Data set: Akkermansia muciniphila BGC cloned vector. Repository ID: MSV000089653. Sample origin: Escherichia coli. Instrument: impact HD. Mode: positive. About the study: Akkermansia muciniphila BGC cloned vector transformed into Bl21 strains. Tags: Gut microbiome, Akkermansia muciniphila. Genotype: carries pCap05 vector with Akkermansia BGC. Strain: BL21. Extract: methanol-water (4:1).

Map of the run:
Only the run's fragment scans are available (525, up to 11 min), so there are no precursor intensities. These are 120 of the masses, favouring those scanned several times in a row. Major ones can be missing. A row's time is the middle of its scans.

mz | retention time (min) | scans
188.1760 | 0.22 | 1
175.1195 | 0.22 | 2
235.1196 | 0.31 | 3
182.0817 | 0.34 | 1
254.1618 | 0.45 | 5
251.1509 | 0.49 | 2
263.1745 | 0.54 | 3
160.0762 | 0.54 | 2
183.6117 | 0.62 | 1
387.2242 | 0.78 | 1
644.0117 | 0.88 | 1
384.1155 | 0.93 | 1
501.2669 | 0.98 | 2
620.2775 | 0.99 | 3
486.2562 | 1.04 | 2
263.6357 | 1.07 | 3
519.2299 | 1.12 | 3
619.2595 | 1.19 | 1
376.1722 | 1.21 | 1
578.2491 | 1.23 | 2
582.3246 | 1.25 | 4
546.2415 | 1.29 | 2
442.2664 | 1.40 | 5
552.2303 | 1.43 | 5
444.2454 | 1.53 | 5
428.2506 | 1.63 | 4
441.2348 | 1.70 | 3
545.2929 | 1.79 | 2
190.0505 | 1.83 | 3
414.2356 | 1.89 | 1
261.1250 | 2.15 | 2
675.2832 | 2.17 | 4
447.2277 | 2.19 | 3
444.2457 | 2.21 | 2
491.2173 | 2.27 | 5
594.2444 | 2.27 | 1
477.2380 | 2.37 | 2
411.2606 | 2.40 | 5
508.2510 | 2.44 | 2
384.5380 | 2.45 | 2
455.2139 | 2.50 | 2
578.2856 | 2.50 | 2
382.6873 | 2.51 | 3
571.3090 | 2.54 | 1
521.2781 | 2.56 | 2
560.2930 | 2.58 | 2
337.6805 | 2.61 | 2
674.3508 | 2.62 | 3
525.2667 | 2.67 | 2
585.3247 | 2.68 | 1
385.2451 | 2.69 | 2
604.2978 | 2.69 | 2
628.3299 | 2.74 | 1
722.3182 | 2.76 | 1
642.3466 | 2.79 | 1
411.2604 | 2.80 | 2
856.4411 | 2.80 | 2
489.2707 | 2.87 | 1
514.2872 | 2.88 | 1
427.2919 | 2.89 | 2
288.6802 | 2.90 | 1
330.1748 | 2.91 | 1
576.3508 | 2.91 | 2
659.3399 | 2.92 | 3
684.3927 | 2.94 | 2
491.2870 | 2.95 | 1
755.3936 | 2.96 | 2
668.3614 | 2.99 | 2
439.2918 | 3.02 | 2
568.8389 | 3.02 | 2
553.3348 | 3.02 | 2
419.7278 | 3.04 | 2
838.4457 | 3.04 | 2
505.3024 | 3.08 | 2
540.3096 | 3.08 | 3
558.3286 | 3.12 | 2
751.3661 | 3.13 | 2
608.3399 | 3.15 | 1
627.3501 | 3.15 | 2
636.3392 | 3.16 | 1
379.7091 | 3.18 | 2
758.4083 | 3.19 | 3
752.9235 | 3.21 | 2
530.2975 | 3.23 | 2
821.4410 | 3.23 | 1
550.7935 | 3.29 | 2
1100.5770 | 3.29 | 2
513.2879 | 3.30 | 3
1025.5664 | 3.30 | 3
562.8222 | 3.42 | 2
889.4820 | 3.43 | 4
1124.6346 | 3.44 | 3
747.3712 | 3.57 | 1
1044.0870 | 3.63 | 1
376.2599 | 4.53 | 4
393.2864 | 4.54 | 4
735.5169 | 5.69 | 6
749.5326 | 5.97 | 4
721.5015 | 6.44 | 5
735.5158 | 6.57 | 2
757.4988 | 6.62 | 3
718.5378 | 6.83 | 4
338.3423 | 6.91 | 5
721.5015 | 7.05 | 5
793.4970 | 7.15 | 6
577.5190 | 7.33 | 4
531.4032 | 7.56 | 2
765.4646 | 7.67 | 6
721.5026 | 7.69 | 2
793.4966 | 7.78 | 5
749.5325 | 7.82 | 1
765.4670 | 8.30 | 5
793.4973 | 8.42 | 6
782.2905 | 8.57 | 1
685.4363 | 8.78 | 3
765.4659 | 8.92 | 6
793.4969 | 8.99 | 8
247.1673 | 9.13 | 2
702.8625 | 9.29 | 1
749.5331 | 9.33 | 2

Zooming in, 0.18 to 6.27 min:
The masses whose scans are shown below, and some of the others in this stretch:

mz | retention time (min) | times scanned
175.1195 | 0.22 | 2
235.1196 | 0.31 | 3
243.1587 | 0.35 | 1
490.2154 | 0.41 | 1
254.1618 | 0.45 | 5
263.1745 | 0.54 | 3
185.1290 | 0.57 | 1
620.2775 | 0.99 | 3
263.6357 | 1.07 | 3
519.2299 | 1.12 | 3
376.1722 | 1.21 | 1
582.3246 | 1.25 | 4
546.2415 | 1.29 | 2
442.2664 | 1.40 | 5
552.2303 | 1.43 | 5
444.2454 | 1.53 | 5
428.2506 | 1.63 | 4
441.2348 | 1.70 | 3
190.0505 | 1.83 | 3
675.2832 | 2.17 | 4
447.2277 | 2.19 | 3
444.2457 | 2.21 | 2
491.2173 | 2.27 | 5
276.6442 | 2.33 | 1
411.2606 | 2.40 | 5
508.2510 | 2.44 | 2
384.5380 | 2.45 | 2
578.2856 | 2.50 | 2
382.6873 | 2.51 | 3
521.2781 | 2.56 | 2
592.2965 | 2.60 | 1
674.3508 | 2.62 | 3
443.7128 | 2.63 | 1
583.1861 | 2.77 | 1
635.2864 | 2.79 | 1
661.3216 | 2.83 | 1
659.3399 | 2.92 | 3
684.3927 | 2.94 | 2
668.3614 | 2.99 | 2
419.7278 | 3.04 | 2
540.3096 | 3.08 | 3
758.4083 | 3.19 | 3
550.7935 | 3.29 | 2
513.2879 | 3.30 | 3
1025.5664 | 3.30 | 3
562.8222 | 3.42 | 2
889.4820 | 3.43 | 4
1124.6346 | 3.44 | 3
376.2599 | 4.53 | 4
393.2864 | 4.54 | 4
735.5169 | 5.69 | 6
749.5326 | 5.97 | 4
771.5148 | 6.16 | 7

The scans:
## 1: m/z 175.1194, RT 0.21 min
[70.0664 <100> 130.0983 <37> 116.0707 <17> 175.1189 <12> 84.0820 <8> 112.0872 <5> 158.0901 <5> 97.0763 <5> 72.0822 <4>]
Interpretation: [M+H]+ of C6H14N4O2, probably Arginine, NC(N)=NCCCC(N)C(=O)O.
Possible structures for C6H14N4O2 [M+H]+ (probability):
Arginine, NC(N)=NCCCC(N)C(=O)O (85%)
none of these (15%)
Peak formulas, by exact mass:
m/z 175.1189 precursor
m/z 130.0983 C5H12N3O+ loss of CH3NO
m/z 116.0707 C5H10NO2+ loss of CH5N3
m/z 112.0872 C5H10N3+ loss of CH5NO2
m/z 97.0763 C5H9N2+ loss of CH6N2O2
m/z 84.0820 C5H10N+ loss of CH5N3O2
m/z 72.0822 C4H10N+
m/z 70.0664 C4H8N+

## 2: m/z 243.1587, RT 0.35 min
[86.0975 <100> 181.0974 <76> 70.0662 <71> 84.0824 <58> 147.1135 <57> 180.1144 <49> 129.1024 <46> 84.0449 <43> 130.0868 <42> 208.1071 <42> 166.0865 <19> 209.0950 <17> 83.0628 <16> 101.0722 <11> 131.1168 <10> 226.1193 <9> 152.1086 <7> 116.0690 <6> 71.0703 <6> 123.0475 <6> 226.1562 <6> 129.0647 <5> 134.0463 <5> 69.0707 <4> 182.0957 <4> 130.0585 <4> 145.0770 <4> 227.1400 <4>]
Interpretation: Fragments with one fitting formula: 86.0975 C5H12N+, 70.0662 C4H8N+. Often a marker: 86.0975 (leucine or isoleucine immonium), 70.0662 (proline immonium); isomers are possible. No formula scored well. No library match.

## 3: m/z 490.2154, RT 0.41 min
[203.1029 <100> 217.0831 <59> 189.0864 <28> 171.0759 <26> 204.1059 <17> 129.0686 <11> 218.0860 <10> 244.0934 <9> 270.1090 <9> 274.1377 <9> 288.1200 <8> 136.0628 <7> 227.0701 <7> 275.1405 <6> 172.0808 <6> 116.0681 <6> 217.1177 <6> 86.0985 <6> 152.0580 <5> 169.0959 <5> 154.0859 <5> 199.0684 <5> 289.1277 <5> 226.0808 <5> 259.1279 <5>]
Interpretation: Tentative composition C19H32N5O10+.
Peak formulas, by exact mass:
m/z 288.1200 C11H18N3O6+
m/z 275.1405 C15H19N2O3+
m/z 274.1377 C6H20N5O7+
m/z 270.1090 C11H16N3O5+
m/z 259.1279 C6H19N4O7+
m/z 244.0934 C9H14N3O5+
m/z 217.0831 C8H13N2O5+
m/z 203.1029 C8H15N2O4+
m/z 171.0759 C5H9N5O2+•
m/z 152.0580 C5H6N5O+
m/z 136.0628 C5H6N5+

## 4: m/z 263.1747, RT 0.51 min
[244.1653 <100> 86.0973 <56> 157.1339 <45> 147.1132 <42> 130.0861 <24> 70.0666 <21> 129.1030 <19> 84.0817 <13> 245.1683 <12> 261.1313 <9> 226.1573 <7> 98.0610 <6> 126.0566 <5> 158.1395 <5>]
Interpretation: Fragments with one fitting formula: 147.1132 C6H15N2O2+, 98.0610 C5H8NO+, 86.0973 C5H12N+, 84.0817 C5H10N+. Often a marker: 86.0973 (leucine or isoleucine immonium); isomers are possible. No formula scored well. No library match.

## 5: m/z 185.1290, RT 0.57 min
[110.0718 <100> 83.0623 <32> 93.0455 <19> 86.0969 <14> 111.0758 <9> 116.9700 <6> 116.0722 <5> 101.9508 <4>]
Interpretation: Tentative composition C9H17N2O2+. This ion alone may not settle the call.

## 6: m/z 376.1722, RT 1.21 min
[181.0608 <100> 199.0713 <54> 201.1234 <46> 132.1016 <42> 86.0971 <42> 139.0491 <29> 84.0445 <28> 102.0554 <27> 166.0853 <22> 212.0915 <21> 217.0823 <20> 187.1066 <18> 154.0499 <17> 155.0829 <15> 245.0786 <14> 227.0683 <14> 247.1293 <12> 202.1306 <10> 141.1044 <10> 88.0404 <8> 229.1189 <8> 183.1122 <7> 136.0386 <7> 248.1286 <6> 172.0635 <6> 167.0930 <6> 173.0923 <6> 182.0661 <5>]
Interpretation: Tentatively Glu-Asp-Leu, CC(C)CC(NC(=O)C(CC(=O)O)NC(=O)C(N)CCC(=O)O)C(=O)O or a related isomer (C15H25N3O8, [M+H]+).
Possible structures for C15H25N3O8 [M+H]+ (probability):
Glu-Asp-Leu, CC(C)CC(NC(=O)C(CC(=O)O)NC(=O)C(N)CCC(=O)O)C(=O)O (18%)
Glu-Asp-Ile, CCC(C)C(NC(=O)C(CC(=O)O)NC(=O)C(N)CCC(=O)O)C(=O)O (8%)
none of these (74%)
Peak formulas, by exact mass:
m/z 248.1286 C14H18NO3+
m/z 247.1293 C10H19N2O5+
m/z 245.0786 C9H13N2O6+
m/z 229.1189 C10H17N2O4+
m/z 227.0683 C9H11N2O5+
m/z 217.0823 C8H13N2O5+
m/z 212.0915 C10H14NO4+
m/z 201.1234 C9H17N2O3+
m/z 199.0713 C8H11N2O4+
m/z 181.0608 C8H9N2O3+
m/z 173.0923 C7H13N2O3+
m/z 167.0930 C6H15O5+
m/z 155.0829 C7H11N2O2+
m/z 154.0499 C7H8NO3+
m/z 132.1016 C6H14NO2+
m/z 102.0554 C4H8NO2+
m/z 88.0404 C3H6NO2+
m/z 86.0971 C5H12N+
m/z 84.0445 C4H6NO+

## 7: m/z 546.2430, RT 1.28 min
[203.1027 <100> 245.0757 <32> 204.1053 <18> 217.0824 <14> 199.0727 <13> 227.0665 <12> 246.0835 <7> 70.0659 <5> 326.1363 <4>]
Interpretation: Ion C22H36N5O11+, likely [M+H]+ of C22H35N5O11; structure open.
Possible structures for C22H35N5O11 [M+H]+ (probability):
CC(C)C(NC(=O)C(CCC(=O)O)NC(=O)C(N)CC(=O)O)C(=O)N1CCCC1C(=O)NC(CO)C(=O)O (in silico) (13%)
CC(C)C(NC(=O)C(CC(=O)O)NC(=O)C(N)CCC(=O)O)C(=O)N1CCCC1C(=O)NC(CO)C(=O)O (in silico) (4%)
none of these (83%)
Peak formulas, by exact mass:
m/z 326.1363 C14H20N3O6+
m/z 227.0665 C9H11N2O5+
m/z 217.0824 C8H13N2O5+
m/z 203.1027 C8H15N2O4+
m/z 199.0727 C8H11N2O4+
m/z 70.0659 C4H8N+

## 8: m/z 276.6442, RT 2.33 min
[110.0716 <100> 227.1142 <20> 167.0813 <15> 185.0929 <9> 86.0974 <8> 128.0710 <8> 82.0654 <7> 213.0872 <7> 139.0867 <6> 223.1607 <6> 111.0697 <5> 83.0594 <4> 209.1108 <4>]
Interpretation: No formula scored well. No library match.

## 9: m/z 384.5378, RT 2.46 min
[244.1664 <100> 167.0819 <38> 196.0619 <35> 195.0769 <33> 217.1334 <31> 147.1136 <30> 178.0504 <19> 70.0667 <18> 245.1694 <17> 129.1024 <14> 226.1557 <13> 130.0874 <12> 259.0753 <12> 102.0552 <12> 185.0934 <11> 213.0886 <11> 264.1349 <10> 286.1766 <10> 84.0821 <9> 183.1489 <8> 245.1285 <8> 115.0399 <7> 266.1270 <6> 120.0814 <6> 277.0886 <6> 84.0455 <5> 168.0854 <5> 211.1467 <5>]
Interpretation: Fragments with one fitting formula: 130.0874 C6H12NO2+, 120.0814 C8H10N+, 115.0399 C5H7O3+, 102.0552 C4H8NO2+, 84.0821 C5H10N+, 84.0455 C4H6NO+. No formula scored well. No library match.

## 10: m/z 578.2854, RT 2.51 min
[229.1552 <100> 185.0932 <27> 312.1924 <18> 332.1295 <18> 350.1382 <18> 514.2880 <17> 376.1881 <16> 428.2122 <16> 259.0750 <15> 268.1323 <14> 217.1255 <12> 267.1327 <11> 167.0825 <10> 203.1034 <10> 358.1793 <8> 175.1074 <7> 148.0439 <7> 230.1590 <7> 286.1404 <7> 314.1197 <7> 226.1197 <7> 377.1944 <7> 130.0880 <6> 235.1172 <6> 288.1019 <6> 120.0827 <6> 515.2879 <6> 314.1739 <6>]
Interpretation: Ion C24H44N5O9S+, likely [M+H]+ of C24H43N5O9S; structure open.
Peak formulas, by exact mass:
m/z 514.2880 C23H40N5O8+ loss of CH4OS
m/z 376.1881 C11H30N5O7S+
m/z 332.1295 C13H22N3O5S+
m/z 312.1924 C15H26N3O4+
m/z 229.1552 C11H21N2O3+
m/z 226.1197 C10H16N3O3+
m/z 203.1034 C8H15N2O4+
m/z 185.0932 C8H13N2O3+
m/z 167.0825 C8H11N2O2+
m/z 148.0439 C5H10NO2S+
m/z 130.0880 C6H12NO2+

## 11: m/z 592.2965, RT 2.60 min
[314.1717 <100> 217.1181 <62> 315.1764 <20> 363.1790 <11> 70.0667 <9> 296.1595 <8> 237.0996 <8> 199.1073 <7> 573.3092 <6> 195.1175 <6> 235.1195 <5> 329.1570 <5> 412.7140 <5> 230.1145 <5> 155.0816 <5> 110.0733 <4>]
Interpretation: Tentative composition C26H43N5NaO9+. This ion alone may not settle the call.
Peak formulas, by exact mass:
m/z 230.1145 C9H16N3O4+
m/z 195.1175 C15H15+
m/z 155.0816 C7H11N2O2+

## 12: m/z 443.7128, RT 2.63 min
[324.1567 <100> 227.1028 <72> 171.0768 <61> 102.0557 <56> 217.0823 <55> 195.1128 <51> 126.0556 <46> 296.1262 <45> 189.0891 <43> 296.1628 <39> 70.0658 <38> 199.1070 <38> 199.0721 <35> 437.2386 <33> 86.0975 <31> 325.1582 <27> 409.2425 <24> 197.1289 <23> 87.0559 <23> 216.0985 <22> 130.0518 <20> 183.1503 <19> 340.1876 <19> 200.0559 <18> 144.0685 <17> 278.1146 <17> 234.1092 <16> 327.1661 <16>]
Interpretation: Fragments with one fitting formula: 171.0768 C7H11N2O3+, 102.0557 C4H8NO2+, 87.0559 C3H7N2O+, 86.0975 C5H12N+, 70.0658 C4H8N+. Often a marker: 86.0975 (leucine or isoleucine immonium), 70.0658 (proline immonium); isomers are possible. No formula scored well. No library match.

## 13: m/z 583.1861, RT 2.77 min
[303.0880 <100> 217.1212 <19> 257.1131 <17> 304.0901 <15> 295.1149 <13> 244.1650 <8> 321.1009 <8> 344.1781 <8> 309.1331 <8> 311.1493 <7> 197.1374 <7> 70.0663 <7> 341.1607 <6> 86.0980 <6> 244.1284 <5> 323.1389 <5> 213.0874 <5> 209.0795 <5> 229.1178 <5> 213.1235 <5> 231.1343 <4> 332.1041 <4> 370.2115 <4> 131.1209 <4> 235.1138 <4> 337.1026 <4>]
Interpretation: Ion C22H40NaO12S2+, likely [2M+Na]+ of C11H20O6S; structure open. This ion alone may not settle the call.
Peak formulas, by exact mass:
m/z 217.1212 C12H18NaO2+
m/z 209.0795 C9H14NaO4+
m/z 197.1374 C12H21S+

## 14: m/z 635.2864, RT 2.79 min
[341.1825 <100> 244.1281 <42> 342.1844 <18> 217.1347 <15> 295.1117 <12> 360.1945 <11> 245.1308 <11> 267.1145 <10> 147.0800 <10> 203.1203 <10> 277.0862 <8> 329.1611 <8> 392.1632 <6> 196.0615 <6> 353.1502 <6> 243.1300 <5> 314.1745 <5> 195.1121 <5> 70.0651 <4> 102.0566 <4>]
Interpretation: Ion C29H43N6O8S+, likely [M+H]+ of C29H42N6O8S; structure open.
Possible structures for C29H42N6O8S [M+H]+ (probability):
CSCCC(N)C(=O)NC(Cc1ccc(O)cc1)C(=O)N1CCCC1C(=O)N1CCCC1C(=O)NC(CCC(N)=O)C(=O)O (in silico) (7%)
CSCCC(NC(=O)C(N)Cc1ccc(O)cc1)C(=O)N1CCCC1C(=O)N1CCCC1C(=O)NC(CCC(N)=O)C(=O)O (in silico) (4%)
none of these (89%)
Peak formulas, by exact mass:
m/z 244.1281 C5H18N5O6+
m/z 217.1347 C13H17N2O+
m/z 147.0800 C8H9N3+•
m/z 70.0651 C4H8N+

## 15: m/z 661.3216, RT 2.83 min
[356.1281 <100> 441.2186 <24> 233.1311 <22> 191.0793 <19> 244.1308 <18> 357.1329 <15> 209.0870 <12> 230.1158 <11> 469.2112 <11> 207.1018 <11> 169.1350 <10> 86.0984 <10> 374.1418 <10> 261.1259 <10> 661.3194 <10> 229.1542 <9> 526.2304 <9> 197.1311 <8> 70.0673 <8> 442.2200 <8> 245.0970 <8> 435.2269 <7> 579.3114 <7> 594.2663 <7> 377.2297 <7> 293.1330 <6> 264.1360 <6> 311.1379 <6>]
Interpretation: Fragments with one fitting formula: 169.1350 C9H17N2O+. No formula scored well. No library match.

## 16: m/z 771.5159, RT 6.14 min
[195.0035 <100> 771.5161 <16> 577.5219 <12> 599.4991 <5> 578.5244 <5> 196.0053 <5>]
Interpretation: Ion C40H77NaO10P+, likely [M+Na]+ of C40H77O10P; structure open.
Peak formulas, by exact mass:
m/z 771.5161 precursor
m/z 195.0035 C3H9NaO6P+

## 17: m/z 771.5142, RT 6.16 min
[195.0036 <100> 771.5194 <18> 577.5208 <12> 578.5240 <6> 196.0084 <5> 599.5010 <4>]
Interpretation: Ion C40H77NaO10P+, likely [M+Na]+ of C40H77O10P; structure open.
Peak formulas, by exact mass:
m/z 771.5194 precursor
m/z 195.0036 C3H9NaO6P+

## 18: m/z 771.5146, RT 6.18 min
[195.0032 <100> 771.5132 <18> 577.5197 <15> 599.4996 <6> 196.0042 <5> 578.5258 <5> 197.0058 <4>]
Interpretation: Ion C40H77NaO10P+, likely [M+Na]+ of C40H77O10P; structure open.
Peak formulas, by exact mass:
m/z 771.5132 precursor
m/z 195.0032 C3H9NaO6P+

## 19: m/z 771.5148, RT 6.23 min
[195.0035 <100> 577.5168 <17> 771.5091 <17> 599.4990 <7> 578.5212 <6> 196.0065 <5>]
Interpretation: Ion C40H77NaO10P+, likely [M+Na]+ of C40H77O10P; structure open.
Peak formulas, by exact mass:
m/z 195.0035 C3H9NaO6P+

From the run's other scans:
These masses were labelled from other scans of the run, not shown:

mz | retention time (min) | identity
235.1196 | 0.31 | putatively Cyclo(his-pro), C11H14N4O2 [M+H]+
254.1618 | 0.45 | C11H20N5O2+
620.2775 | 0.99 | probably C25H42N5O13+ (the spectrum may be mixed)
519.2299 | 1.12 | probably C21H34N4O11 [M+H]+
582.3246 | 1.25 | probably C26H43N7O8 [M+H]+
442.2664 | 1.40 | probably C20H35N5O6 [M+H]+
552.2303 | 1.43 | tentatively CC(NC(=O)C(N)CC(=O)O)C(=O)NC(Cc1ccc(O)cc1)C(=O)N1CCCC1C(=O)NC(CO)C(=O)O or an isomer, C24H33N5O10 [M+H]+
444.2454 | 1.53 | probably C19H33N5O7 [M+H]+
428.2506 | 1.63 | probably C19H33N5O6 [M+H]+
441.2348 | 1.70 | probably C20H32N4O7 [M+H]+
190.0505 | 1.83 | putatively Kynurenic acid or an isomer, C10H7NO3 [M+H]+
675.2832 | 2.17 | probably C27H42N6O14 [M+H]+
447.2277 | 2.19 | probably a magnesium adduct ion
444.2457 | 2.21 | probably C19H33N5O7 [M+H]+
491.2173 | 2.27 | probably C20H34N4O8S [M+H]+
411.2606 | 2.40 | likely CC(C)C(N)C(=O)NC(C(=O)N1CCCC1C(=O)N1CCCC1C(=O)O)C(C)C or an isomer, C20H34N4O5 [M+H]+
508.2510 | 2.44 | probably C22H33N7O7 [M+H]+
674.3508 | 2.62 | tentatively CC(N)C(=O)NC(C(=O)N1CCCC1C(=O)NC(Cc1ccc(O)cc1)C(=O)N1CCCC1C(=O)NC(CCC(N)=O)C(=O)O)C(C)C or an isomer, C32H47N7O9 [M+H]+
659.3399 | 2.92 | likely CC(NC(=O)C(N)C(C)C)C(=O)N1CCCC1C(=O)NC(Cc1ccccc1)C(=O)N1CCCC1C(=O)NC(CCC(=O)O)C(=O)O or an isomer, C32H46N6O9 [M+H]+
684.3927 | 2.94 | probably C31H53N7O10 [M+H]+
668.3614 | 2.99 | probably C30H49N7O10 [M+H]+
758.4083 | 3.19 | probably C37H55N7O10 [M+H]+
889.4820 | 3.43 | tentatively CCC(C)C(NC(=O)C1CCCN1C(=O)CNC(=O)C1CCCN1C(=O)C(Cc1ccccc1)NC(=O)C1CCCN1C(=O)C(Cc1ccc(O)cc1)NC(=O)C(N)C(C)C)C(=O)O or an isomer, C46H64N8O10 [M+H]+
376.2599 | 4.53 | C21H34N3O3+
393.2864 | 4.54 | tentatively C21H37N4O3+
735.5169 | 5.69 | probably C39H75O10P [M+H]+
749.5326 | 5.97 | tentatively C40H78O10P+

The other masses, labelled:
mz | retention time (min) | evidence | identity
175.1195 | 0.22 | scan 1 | likely Arginine, C6H14N4O2 [M+H]+
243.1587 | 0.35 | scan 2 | no label
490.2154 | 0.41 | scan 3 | tentatively C19H32N5O10+
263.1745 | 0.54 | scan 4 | no label
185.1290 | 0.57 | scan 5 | tentatively C9H17N2O2+
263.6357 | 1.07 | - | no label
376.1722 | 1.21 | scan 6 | tentatively Glu-Asp-Leu or an isomer, C15H25N3O8 [M+H]+
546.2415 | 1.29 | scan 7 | probably C22H35N5O11 [M+H]+
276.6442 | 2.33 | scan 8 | no label
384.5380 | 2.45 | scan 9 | no label
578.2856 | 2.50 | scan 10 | probably C24H43N5O9S [M+H]+
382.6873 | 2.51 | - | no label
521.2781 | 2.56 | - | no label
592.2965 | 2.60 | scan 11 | tentatively C26H43N5NaO9+
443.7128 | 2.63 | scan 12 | no label
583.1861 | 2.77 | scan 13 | probably C11H20O6S [2M+Na]+
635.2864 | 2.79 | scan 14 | probably C29H42N6O8S [M+H]+
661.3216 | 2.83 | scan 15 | no label
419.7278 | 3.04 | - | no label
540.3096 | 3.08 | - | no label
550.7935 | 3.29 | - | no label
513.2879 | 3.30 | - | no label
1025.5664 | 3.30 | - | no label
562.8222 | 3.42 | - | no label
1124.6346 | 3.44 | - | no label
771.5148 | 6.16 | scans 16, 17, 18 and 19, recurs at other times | probably C40H77O10P [M+Na]+ (perhaps background, or a peak's tail)